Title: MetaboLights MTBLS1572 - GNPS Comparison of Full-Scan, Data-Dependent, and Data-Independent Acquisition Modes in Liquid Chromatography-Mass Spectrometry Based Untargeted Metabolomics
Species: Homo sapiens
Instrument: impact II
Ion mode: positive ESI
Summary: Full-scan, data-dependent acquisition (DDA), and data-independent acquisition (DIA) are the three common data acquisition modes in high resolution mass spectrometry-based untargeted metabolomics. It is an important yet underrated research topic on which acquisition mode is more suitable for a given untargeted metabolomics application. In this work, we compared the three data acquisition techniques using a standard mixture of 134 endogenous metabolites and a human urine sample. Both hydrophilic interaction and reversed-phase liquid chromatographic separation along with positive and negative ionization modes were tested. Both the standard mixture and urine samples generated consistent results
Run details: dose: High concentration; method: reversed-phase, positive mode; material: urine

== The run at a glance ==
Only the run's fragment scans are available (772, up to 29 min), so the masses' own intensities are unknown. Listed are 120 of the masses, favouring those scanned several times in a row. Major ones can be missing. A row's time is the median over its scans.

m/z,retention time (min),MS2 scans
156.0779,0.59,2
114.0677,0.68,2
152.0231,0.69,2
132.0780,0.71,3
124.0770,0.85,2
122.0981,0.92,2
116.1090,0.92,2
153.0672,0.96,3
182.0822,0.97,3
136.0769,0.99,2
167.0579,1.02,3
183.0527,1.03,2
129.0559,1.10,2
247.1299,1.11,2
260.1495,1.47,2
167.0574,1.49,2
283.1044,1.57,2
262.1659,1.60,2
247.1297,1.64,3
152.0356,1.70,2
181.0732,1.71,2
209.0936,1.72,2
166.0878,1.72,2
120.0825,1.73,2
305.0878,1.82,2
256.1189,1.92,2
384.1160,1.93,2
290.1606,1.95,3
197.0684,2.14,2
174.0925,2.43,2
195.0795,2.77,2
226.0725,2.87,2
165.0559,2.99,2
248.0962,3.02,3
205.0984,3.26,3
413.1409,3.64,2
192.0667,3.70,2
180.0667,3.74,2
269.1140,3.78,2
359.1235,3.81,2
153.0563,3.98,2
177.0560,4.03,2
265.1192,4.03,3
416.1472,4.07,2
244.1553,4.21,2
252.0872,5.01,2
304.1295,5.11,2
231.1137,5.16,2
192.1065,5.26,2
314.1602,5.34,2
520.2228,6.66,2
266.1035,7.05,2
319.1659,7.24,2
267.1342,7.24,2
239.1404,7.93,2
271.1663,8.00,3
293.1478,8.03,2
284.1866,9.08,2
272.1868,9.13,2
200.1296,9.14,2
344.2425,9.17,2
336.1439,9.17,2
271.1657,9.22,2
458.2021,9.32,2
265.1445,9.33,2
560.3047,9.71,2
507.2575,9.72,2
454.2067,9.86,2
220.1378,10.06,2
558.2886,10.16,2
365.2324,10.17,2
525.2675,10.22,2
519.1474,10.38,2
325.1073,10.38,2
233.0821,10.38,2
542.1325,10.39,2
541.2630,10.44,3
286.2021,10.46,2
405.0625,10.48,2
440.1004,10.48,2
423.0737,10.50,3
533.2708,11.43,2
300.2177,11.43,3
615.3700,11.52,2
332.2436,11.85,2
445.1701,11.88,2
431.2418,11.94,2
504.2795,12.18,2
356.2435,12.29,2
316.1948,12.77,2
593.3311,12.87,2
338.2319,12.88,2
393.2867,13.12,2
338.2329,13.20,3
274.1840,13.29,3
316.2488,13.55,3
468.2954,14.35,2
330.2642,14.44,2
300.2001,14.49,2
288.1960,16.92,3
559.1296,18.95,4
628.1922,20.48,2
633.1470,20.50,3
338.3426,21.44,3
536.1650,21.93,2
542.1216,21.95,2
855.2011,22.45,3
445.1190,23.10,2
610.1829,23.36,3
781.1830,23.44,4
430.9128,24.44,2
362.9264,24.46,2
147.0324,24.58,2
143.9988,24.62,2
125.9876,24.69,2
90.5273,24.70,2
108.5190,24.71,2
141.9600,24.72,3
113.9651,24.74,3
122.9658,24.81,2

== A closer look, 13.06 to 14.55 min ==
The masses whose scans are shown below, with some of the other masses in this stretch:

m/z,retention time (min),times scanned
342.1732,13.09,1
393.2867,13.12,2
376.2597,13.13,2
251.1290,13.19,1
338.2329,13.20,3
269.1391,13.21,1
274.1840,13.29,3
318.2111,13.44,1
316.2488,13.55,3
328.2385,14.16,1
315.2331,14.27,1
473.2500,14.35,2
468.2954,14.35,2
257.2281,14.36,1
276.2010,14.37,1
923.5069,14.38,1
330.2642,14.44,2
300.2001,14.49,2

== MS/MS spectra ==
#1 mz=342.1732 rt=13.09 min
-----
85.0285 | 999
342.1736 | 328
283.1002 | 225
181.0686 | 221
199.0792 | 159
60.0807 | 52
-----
Precursor loses C3H9N to 283.1002. Low-mass fragments fit 60.0807 C3H10N+. Tentative formulas, best first: C17H28NO4S+ 0.25. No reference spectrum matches. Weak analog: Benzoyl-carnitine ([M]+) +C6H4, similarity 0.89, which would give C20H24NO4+.

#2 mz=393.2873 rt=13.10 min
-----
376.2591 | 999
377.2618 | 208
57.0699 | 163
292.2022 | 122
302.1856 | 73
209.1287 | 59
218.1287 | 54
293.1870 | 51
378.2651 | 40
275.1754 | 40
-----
[M+NH4]+ of C21H33N3O3; best candidate, uncertain: CC(C)(C)C(=O)Nc1cc(NC(=O)C(C)(C)C)cc(NC(=O)C(C)(C)C)c1. Class: Benzene and substituted derivatives.
Ranked candidates for C21H33N3O3 [M+NH4]+:
  CC(C)(C)C(=O)Nc1cc(NC(=O)C(C)(C)C)cc(NC(=O)C(C)(C)C)c1: 0.66
  N-[3,5-bis(2-methylbutanoylamino)phenyl]-2-methylbutanamide, CCC(C)C(=O)Nc1cc(NC(=O)C(C)CC)cc(NC(=O)C(C)CC)c1: 0.05
  none of these: 0.29
Peaks:
  57.0699 = C4H9+
  209.1287 = C11H17N2O2+
  218.1287 = C12H16N3O+
  275.1754 = C16H23N2O2+
  292.2022 = C16H26N3O2+
  293.1870 = C16H25N2O3+
  376.2591 = C21H34N3O3+ loss of NH3

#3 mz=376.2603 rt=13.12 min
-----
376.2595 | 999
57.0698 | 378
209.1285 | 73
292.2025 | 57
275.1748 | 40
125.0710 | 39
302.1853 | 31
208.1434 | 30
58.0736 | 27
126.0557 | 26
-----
Elutes with scan 2, and together they fit one molecule, C21H33N3O3, as [M+NH4]+ there and [M+H]+ here. [M+H]+ of C21H33N3O3, probably CC(C)(C)C(=O)Nc1cc(NC(=O)C(C)(C)C)cc(NC(=O)C(C)(C)C)c1. Class: Benzene and substituted derivatives.
Ranked candidates for C21H33N3O3 [M+H]+:
  CC(C)(C)C(=O)Nc1cc(NC(=O)C(C)(C)C)cc(NC(=O)C(C)(C)C)c1: 0.73
  none of these: 0.27
Peaks:
  57.0698 = C4H9+
  125.0710 = C6H9N2O+
  126.0557 = C6H8NO2+
  208.1434 = C11H18N3O+
  209.1285 = C11H17N2O2+
  275.1748 = C16H23N2O2+
  292.2025 = C16H26N3O2+ loss of C5H8O
  302.1853 = C17H24N3O2+ loss of C4H10O
  376.2595 = precursor

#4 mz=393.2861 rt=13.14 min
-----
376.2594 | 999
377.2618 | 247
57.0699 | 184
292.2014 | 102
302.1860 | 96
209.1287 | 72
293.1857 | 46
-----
Elutes with scan 3, and together they fit one molecule, C21H33N3O3, as [M+H]+ there and [M+NH4]+ here. [M+NH4]+ of C21H33N3O3; best candidate, uncertain: CC(C)(C)C(=O)Nc1cc(NC(=O)C(C)(C)C)cc(NC(=O)C(C)(C)C)c1. Class: Benzene and substituted derivatives.
Ranked candidates for C21H33N3O3 [M+NH4]+:
  CC(C)(C)C(=O)Nc1cc(NC(=O)C(C)(C)C)cc(NC(=O)C(C)(C)C)c1: 0.66
  N-[3,5-bis(2-methylbutanoylamino)phenyl]-2-methylbutanamide, CCC(C)C(=O)Nc1cc(NC(=O)C(C)CC)cc(NC(=O)C(C)CC)c1: 0.05
  none of these: 0.29
Peaks:
  57.0699 = C4H9+
  209.1287 = C11H17N2O2+
  292.2014 = C16H26N3O2+
  293.1857 = C16H25N2O3+
  376.2594 = C21H34N3O3+ loss of NH3

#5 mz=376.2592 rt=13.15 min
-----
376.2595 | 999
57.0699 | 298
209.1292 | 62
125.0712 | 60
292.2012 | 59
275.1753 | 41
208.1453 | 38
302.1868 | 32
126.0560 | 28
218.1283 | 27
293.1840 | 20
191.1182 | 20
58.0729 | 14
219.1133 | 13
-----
Elutes with scan 2, and together they fit one molecule, C21H33N3O3, as [M+NH4]+ there and [M+H]+ here. [M+H]+ of C21H33N3O3, probably CC(C)(C)C(=O)Nc1cc(NC(=O)C(C)(C)C)cc(NC(=O)C(C)(C)C)c1. Class: Benzene and substituted derivatives.
Ranked candidates for C21H33N3O3 [M+H]+:
  CC(C)(C)C(=O)Nc1cc(NC(=O)C(C)(C)C)cc(NC(=O)C(C)(C)C)c1: 0.74
  none of these: 0.26
Peaks:
  57.0699 = C4H9+
  125.0712 = C6H9N2O+
  126.0560 = C6H8NO2+
  191.1182 = C11H15N2O+
  208.1453 = C11H18N3O+
  209.1292 = C11H17N2O2+
  218.1283 = C12H16N3O+
  219.1133 = C12H15N2O2+
  275.1753 = C16H23N2O2+
  292.2012 = C16H26N3O2+ loss of C5H8O
  293.1840 = C16H25N2O3+ loss of C5H9N
  302.1868 = C17H24N3O2+ loss of C4H10O
  376.2595 = precursor

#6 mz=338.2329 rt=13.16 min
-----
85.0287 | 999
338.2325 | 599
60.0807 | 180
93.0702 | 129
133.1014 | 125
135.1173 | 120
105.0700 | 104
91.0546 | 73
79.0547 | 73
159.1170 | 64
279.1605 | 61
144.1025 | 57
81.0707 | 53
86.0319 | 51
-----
Fragments are those of a acylcarnitine. Mass fits CAR 12:3, C19H31NO4, as [M+H]+.
Peaks:
  60.0807 = C3H10N+
  79.0547 = C6H7+
  81.0707 = C6H9+
  85.0287 = C4H5O2+
  91.0546 = C7H7+
  93.0702 = C7H9+
  105.0700 = C8H9+
  133.1014 = C10H13+
  135.1173 = C10H15+
  144.1025 = C7H14NO2+
  159.1170 = C12H15+
  279.1605 = C16H23O4+ loss of C3H9N
  338.2325 = precursor

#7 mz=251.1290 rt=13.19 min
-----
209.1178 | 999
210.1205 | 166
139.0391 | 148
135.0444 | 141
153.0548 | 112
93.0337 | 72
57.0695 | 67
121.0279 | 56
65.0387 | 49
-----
Likely formula C14H18O4 ([M+H]+, ion C14H19O4+).
Peaks:
  57.0695 = C4H9+
  65.0387 = C5H5+
  93.0337 = C6H5O+
  121.0279 = C7H5O2+
  135.0444 = C8H7O2+
  139.0391 = C7H7O3+
  153.0548 = C8H9O3+ loss of C6H10O
  209.1178 = C12H17O3+ loss of C2H2O

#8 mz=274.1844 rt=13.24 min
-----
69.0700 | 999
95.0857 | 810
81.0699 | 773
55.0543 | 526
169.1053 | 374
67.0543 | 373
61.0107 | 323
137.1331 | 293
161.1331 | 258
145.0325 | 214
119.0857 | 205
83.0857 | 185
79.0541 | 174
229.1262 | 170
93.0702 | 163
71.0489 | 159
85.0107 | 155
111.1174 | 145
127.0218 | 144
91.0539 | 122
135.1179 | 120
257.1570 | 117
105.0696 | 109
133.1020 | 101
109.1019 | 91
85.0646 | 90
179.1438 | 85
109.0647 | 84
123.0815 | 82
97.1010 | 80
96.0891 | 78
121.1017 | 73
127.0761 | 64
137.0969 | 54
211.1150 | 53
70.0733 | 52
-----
The ion is C14H28NO2S+.
Peaks:
  55.0543 = C4H7+
  61.0107 = C2H5S+
  67.0543 = C5H7+
  69.0700 = C5H9+
  71.0489 = C4H7O+
  79.0541 = C6H7+
  81.0699 = C6H9+
  83.0857 = C6H11+
  85.0107 = C4H5S+
  85.0646 = C5H9O+
  91.0539 = C7H7+
  93.0702 = C7H9+
  95.0857 = C7H11+
  97.1010 = C7H13+
  105.0696 = C8H9+
  109.0647 = C7H9O+
  109.1019 = C8H13+
  111.1174 = C8H15+
  119.0857 = C9H11+
  121.1017 = C9H13+
  123.0815 = C8H11O+
  127.0218 = C6H7OS+
  127.0761 = C7H11O2+
  133.1020 = C10H13+
  135.1179 = C10H15+
  137.0969 = C9H13O+
  137.1331 = C10H17+
  145.0325 = C6H9O2S+
  161.1331 = C12H17+
  169.1053 = C10H17S+
  179.1438 = C12H19O+
  211.1150 = C12H19OS+
  229.1262 = C12H21O2S+ loss of C2H7N
  257.1570 = C14H25O2S+ loss of NH3

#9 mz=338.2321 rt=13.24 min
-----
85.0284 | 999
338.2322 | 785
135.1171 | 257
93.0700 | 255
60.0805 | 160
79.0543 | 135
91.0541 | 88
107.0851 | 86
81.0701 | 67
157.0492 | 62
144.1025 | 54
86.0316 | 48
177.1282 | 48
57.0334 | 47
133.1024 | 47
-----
Likely formula C19H31NO4 ([M+H]+, ion C19H32NO4+).
Peaks:
  57.0334 = C3H5O+
  60.0805 = C3H10N+
  79.0543 = C6H7+
  81.0701 = C6H9+
  85.0284 = C4H5O2+
  91.0541 = C7H7+
  93.0700 = C7H9+
  107.0851 = C8H11+
  133.1024 = C10H13+
  135.1171 = C10H15+
  144.1025 = C7H14NO2+
  157.0492 = C7H9O4+
  177.1282 = C12H17O+
  338.2322 = precursor

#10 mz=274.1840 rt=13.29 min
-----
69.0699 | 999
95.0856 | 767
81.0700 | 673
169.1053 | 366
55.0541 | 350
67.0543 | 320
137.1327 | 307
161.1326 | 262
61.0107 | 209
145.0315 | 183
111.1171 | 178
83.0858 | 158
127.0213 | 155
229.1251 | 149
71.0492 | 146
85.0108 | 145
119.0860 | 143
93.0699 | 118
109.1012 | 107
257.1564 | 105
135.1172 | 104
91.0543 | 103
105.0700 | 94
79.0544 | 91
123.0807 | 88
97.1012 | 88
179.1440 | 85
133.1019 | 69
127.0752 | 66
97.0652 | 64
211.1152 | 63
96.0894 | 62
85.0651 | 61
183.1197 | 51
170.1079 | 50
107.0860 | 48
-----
The ion is C14H28NO2S+.
Peaks:
  55.0541 = C4H7+
  61.0107 = C2H5S+
  67.0543 = C5H7+
  69.0699 = C5H9+
  71.0492 = C4H7O+
  79.0544 = C6H7+
  81.0700 = C6H9+
  83.0858 = C6H11+
  85.0108 = C4H5S+
  85.0651 = C5H9O+
  91.0543 = C7H7+
  93.0699 = C7H9+
  95.0856 = C7H11+
  97.0652 = C6H9O+
  97.1012 = C7H13+
  105.0700 = C8H9+
  107.0860 = C8H11+
  109.1012 = C8H13+
  111.1171 = C8H15+
  119.0860 = C9H11+
  123.0807 = C8H11O+
  127.0213 = C6H7OS+
  127.0752 = C7H11O2+
  133.1019 = C10H13+
  135.1172 = C10H15+
  137.1327 = C10H17+
  145.0315 = C6H9O2S+
  161.1326 = C12H17+
  169.1053 = C10H17S+
  179.1440 = C12H19O+
  183.1197 = C11H19S+ loss of C3H9NO2
  211.1152 = C12H19OS+
  229.1251 = C12H21O2S+ loss of C2H7N
  257.1564 = C14H25O2S+ loss of NH3

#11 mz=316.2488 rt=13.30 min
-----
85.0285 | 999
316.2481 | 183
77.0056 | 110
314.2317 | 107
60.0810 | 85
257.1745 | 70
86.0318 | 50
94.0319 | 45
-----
[M+H]+ of CAR 10:0, C17H33NO4 (rule-based lipid annotation).
Peaks:
  60.0810 = C3H10N+
  85.0285 = C4H5O2+
  257.1745 = C14H25O4+ loss of C3H9N
  316.2481 = precursor

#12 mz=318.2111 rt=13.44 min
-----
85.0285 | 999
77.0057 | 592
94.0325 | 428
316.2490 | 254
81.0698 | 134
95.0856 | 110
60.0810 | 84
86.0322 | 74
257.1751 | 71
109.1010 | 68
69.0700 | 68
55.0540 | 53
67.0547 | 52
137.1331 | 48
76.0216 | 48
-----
Tentative formulas, best first: C16H32NO3S+ 0.86. The first would be C16H31NO3S as [M+H]+. Assuming C16H32NO3S+: fragments: 137.1331 C10H17+, 109.1010 C8H13+, 95.0856 C7H11+, 94.0325 C2H8NOS+, 85.0285 C4H5O2+, 81.0698 C6H9+, 77.0057 C2H5OS+, 76.0216 C2H6NS+, 69.0700 C5H9+, 67.0547 C5H7+, 60.0810 C3H10N+, 55.0540 C4H7+. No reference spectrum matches.

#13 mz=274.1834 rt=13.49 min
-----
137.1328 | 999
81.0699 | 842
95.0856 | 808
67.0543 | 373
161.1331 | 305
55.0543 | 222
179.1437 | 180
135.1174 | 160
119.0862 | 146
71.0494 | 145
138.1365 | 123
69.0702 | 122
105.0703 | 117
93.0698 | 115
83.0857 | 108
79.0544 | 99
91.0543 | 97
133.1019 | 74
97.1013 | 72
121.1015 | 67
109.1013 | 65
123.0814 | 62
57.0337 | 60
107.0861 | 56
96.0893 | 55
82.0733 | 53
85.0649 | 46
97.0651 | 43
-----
Tentative composition C14H28NO2S+.
Peaks:
  55.0543 = C4H7+
  57.0337 = C3H5O+
  67.0543 = C5H7+
  69.0702 = C5H9+
  71.0494 = C4H7O+
  79.0544 = C6H7+
  81.0699 = C6H9+
  83.0857 = C6H11+
  85.0649 = C5H9O+
  91.0543 = C7H7+
  93.0698 = C7H9+
  95.0856 = C7H11+
  97.0651 = C6H9O+
  97.1013 = C7H13+
  105.0703 = C8H9+
  107.0861 = C8H11+
  109.1013 = C8H13+
  119.0862 = C9H11+
  121.1015 = C9H13+
  123.0814 = C8H11O+
  133.1019 = C10H13+
  135.1174 = C10H15+
  137.1328 = C10H17+
  161.1331 = C12H17+
  179.1437 = C12H19O+

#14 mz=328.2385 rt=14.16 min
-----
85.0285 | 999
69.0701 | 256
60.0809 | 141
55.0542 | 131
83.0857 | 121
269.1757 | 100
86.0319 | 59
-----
Low-mass fragments fit 83.0857 C6H11+, 69.0701 C5H9+, 60.0809 C3H10N+, 55.0542 C4H7+. Tentative formulas, best first: C20H30N3O+ 0.44. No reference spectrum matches.

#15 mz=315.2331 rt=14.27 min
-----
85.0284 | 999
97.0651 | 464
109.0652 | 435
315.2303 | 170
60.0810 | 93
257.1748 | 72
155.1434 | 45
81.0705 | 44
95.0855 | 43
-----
[M+H]+ of C21H30O2; best candidate, uncertain: progesterone, CC(=O)C1CCC2C3CCC4=CC(=O)CCC4(C)C3CCC12C. Class: Steroids and steroid derivatives.
Ranked candidates for C21H30O2 [M+H]+:
  progesterone, CC(=O)C1CCC2C3CCC4=CC(=O)CCC4(C)C3CCC12C: 0.51
  Vinyltestosterone, C=CC1(O)CCC2C3CCC4=CC(=O)CCC4(C)C3CCC21C: 0.07
  CC=C1C(O)CC2C3CCC4=CC(=O)CCC4(C)C3CCC12C: 0.06
  CC1OC12CCC1C3CCC4=CC(=O)CCC4(C)C3CCC12C: 0.04
  none of these: 0.32
Peaks:
  81.0705 = C6H9+
  85.0284 = C4H5O2+
  95.0855 = C7H11+
  97.0651 = C6H9O+
  109.0652 = C7H9O+
  155.1434 = C10H19O+
  315.2303 = precursor

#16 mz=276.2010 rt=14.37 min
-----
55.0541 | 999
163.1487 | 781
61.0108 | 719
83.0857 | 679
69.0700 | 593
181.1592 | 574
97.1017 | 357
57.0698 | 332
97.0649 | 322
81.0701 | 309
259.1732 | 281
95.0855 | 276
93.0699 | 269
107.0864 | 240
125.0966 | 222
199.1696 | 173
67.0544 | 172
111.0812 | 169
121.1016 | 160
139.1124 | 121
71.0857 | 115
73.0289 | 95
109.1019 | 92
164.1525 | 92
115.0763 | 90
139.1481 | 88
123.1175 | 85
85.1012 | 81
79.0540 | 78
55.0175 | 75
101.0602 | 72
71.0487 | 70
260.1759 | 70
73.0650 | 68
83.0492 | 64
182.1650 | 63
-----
Precursor loses NH3 to 259.1732. Tentative formulas, best first: C14H30NO2S+ 0.69. The first would be C14H29NO2S as [M+H]+. Assuming C14H30NO2S+: fragment formulas: 259.1732 C14H27O2S+, 199.1696 C12H23O2+, 181.1592 C12H21O+, 163.1487 C12H19+, 139.1481 C10H19+, 139.1124 C9H15O+, 125.0966 C8H13O+, 123.1175 C9H15+, 121.1016 C9H13+, 115.0763 C6H11O2+, 111.0812 C7H11O+, 109.1019 C8H13+, 107.0864 C8H11+, 101.0602 C5H9O2+, 97.1017 C7H13+, 97.0649 C6H9O+, 95.0855 C7H11+, 93.0699 C7H9+, 85.1012 C6H13+, 83.0857 C6H11+, 83.0492 C5H7O+, 81.0701 C6H9+, 79.0540 C6H7+, 73.0650 C4H9O+, 73.0289 C3H5O2+, 71.0857 C5H11+, 71.0487 C4H7O+, 69.0700 C5H9+, 67.0544 C5H7+, 61.0108 C2H5S+, 57.0698 C4H9+, 55.0541 C4H7+, 55.0175 C3H3O+. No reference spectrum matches.

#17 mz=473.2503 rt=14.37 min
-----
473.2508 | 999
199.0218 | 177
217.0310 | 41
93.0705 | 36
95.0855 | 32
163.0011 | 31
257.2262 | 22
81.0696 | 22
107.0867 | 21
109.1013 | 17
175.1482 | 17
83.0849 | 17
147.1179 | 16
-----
Tentative composition C25H38NaO7+. A better scan would help confirm this.
Ranked candidates for C25H38O7 [M+Na]+:
  CC12C=CCC1C1CCC3CC(OC4OC(C(=O)O)C(O)C(O)C4O)CCC3(C)C1CC2: 0.32
  none of these: 0.68
Peaks:
  81.0696 = C6H9+
  83.0849 = C6H11+
  93.0705 = C7H9+
  95.0855 = C7H11+
  107.0867 = C8H11+
  109.1013 = C8H13+
  147.1179 = C11H15+
  175.1482 = C13H19+
  473.2508 = precursor

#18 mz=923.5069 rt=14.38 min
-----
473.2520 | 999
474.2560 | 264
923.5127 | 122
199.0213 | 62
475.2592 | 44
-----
Tentative composition C50H76NaO14+.
Peaks:
  199.0213 = C6H8NaO6+
  923.5127 = precursor

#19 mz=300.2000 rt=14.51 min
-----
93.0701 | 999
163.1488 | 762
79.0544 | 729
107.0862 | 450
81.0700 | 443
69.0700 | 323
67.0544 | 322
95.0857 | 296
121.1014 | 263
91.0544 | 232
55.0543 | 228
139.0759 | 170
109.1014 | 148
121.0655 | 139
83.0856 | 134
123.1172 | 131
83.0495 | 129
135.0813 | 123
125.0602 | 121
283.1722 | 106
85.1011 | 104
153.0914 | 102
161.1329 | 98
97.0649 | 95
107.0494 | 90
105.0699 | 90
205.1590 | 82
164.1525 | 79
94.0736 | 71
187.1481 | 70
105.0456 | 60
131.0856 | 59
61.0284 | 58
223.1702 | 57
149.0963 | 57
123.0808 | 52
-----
Tentative composition C19H26NO2+.
Peaks:
  55.0543 = C4H7+
  61.0284 = C2H5O2+
  67.0544 = C5H7+
  69.0700 = C5H9+
  79.0544 = C6H7+
  81.0700 = C6H9+
  83.0495 = C5H7O+
  83.0856 = C6H11+
  85.1011 = C6H13+
  91.0544 = C7H7+
  93.0701 = C7H9+
  95.0857 = C7H11+
  97.0649 = C6H9O+
  105.0699 = C8H9+
  107.0494 = C7H7O+
  107.0862 = C8H11+
  109.1014 = C8H13+
  121.0655 = C8H9O+
  121.1014 = C9H13+
  123.0808 = C8H11O+
  123.1172 = C9H15+
  125.0602 = C7H9O2+
  131.0856 = C10H11+
  135.0813 = C9H11O+
  139.0759 = C8H11O2+
  149.0963 = C10H13O+
  153.0914 = C9H13O2+
  161.1329 = C12H17+
  163.1488 = C12H19+
  187.1481 = C14H19+
  205.1590 = C14H21O+ loss of C5H5NO
  223.1702 = C14H23O2+ loss of C5H3N
  283.1722 = C19H23O2+ loss of NH3

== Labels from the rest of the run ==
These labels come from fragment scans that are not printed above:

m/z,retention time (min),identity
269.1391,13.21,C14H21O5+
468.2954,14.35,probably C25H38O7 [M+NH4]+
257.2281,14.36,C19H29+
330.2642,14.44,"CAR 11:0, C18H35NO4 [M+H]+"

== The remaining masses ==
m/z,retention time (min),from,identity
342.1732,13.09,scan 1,unlabelled
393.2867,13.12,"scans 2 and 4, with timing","probably [M+NH4]+ of the molecule that gives 376.2597 (C21H33N3O3), usually a lab contaminant"
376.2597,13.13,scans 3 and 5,"likely CC(C)(C)C(=O)Nc1cc(NC(=O)C(C)(C)C)cc(NC(=O)C(C)(C)C)c1, C21H33N3O3 [M+H]+, usually a lab contaminant"
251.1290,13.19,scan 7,probably C14H18O4 [M+H]+
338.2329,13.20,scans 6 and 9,"CAR 12:3, C19H31NO4 [M+H]+"
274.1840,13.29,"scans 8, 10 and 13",C14H28NO2S+
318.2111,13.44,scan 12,unlabelled
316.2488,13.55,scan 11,"CAR 10:0, C17H33NO4 [M+H]+"
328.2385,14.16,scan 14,unlabelled
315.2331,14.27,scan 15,"tentatively progesterone, C21H30O2 [M+H]+"
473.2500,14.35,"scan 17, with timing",probably [M+Na]+ of the molecule that gives 468.2954 (C25H38O7)
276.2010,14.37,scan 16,unlabelled
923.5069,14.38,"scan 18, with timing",probably [2M+Na]+ of the molecule that gives 468.2954 (C25H38O7)
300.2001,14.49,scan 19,tentatively C19H26NO2+

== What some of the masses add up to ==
- At 13.13 min, 2 masses probably come from one molecule, likely CC(C)(C)C(=O)Nc1cc(NC(=O)C(C)(C)C)cc(NC(=O)C(C)(C)C)c1 (C21H33N3O3), usually a lab contaminant: 376.2597 [M+H]+ and 393.2867 [M+NH4]+.
- At 14.35 min, 3 masses probably come from one molecule, C25H38O7: 468.2954 [M+NH4]+, 473.2500 [M+Na]+ and 923.5069 [2M+Na]+.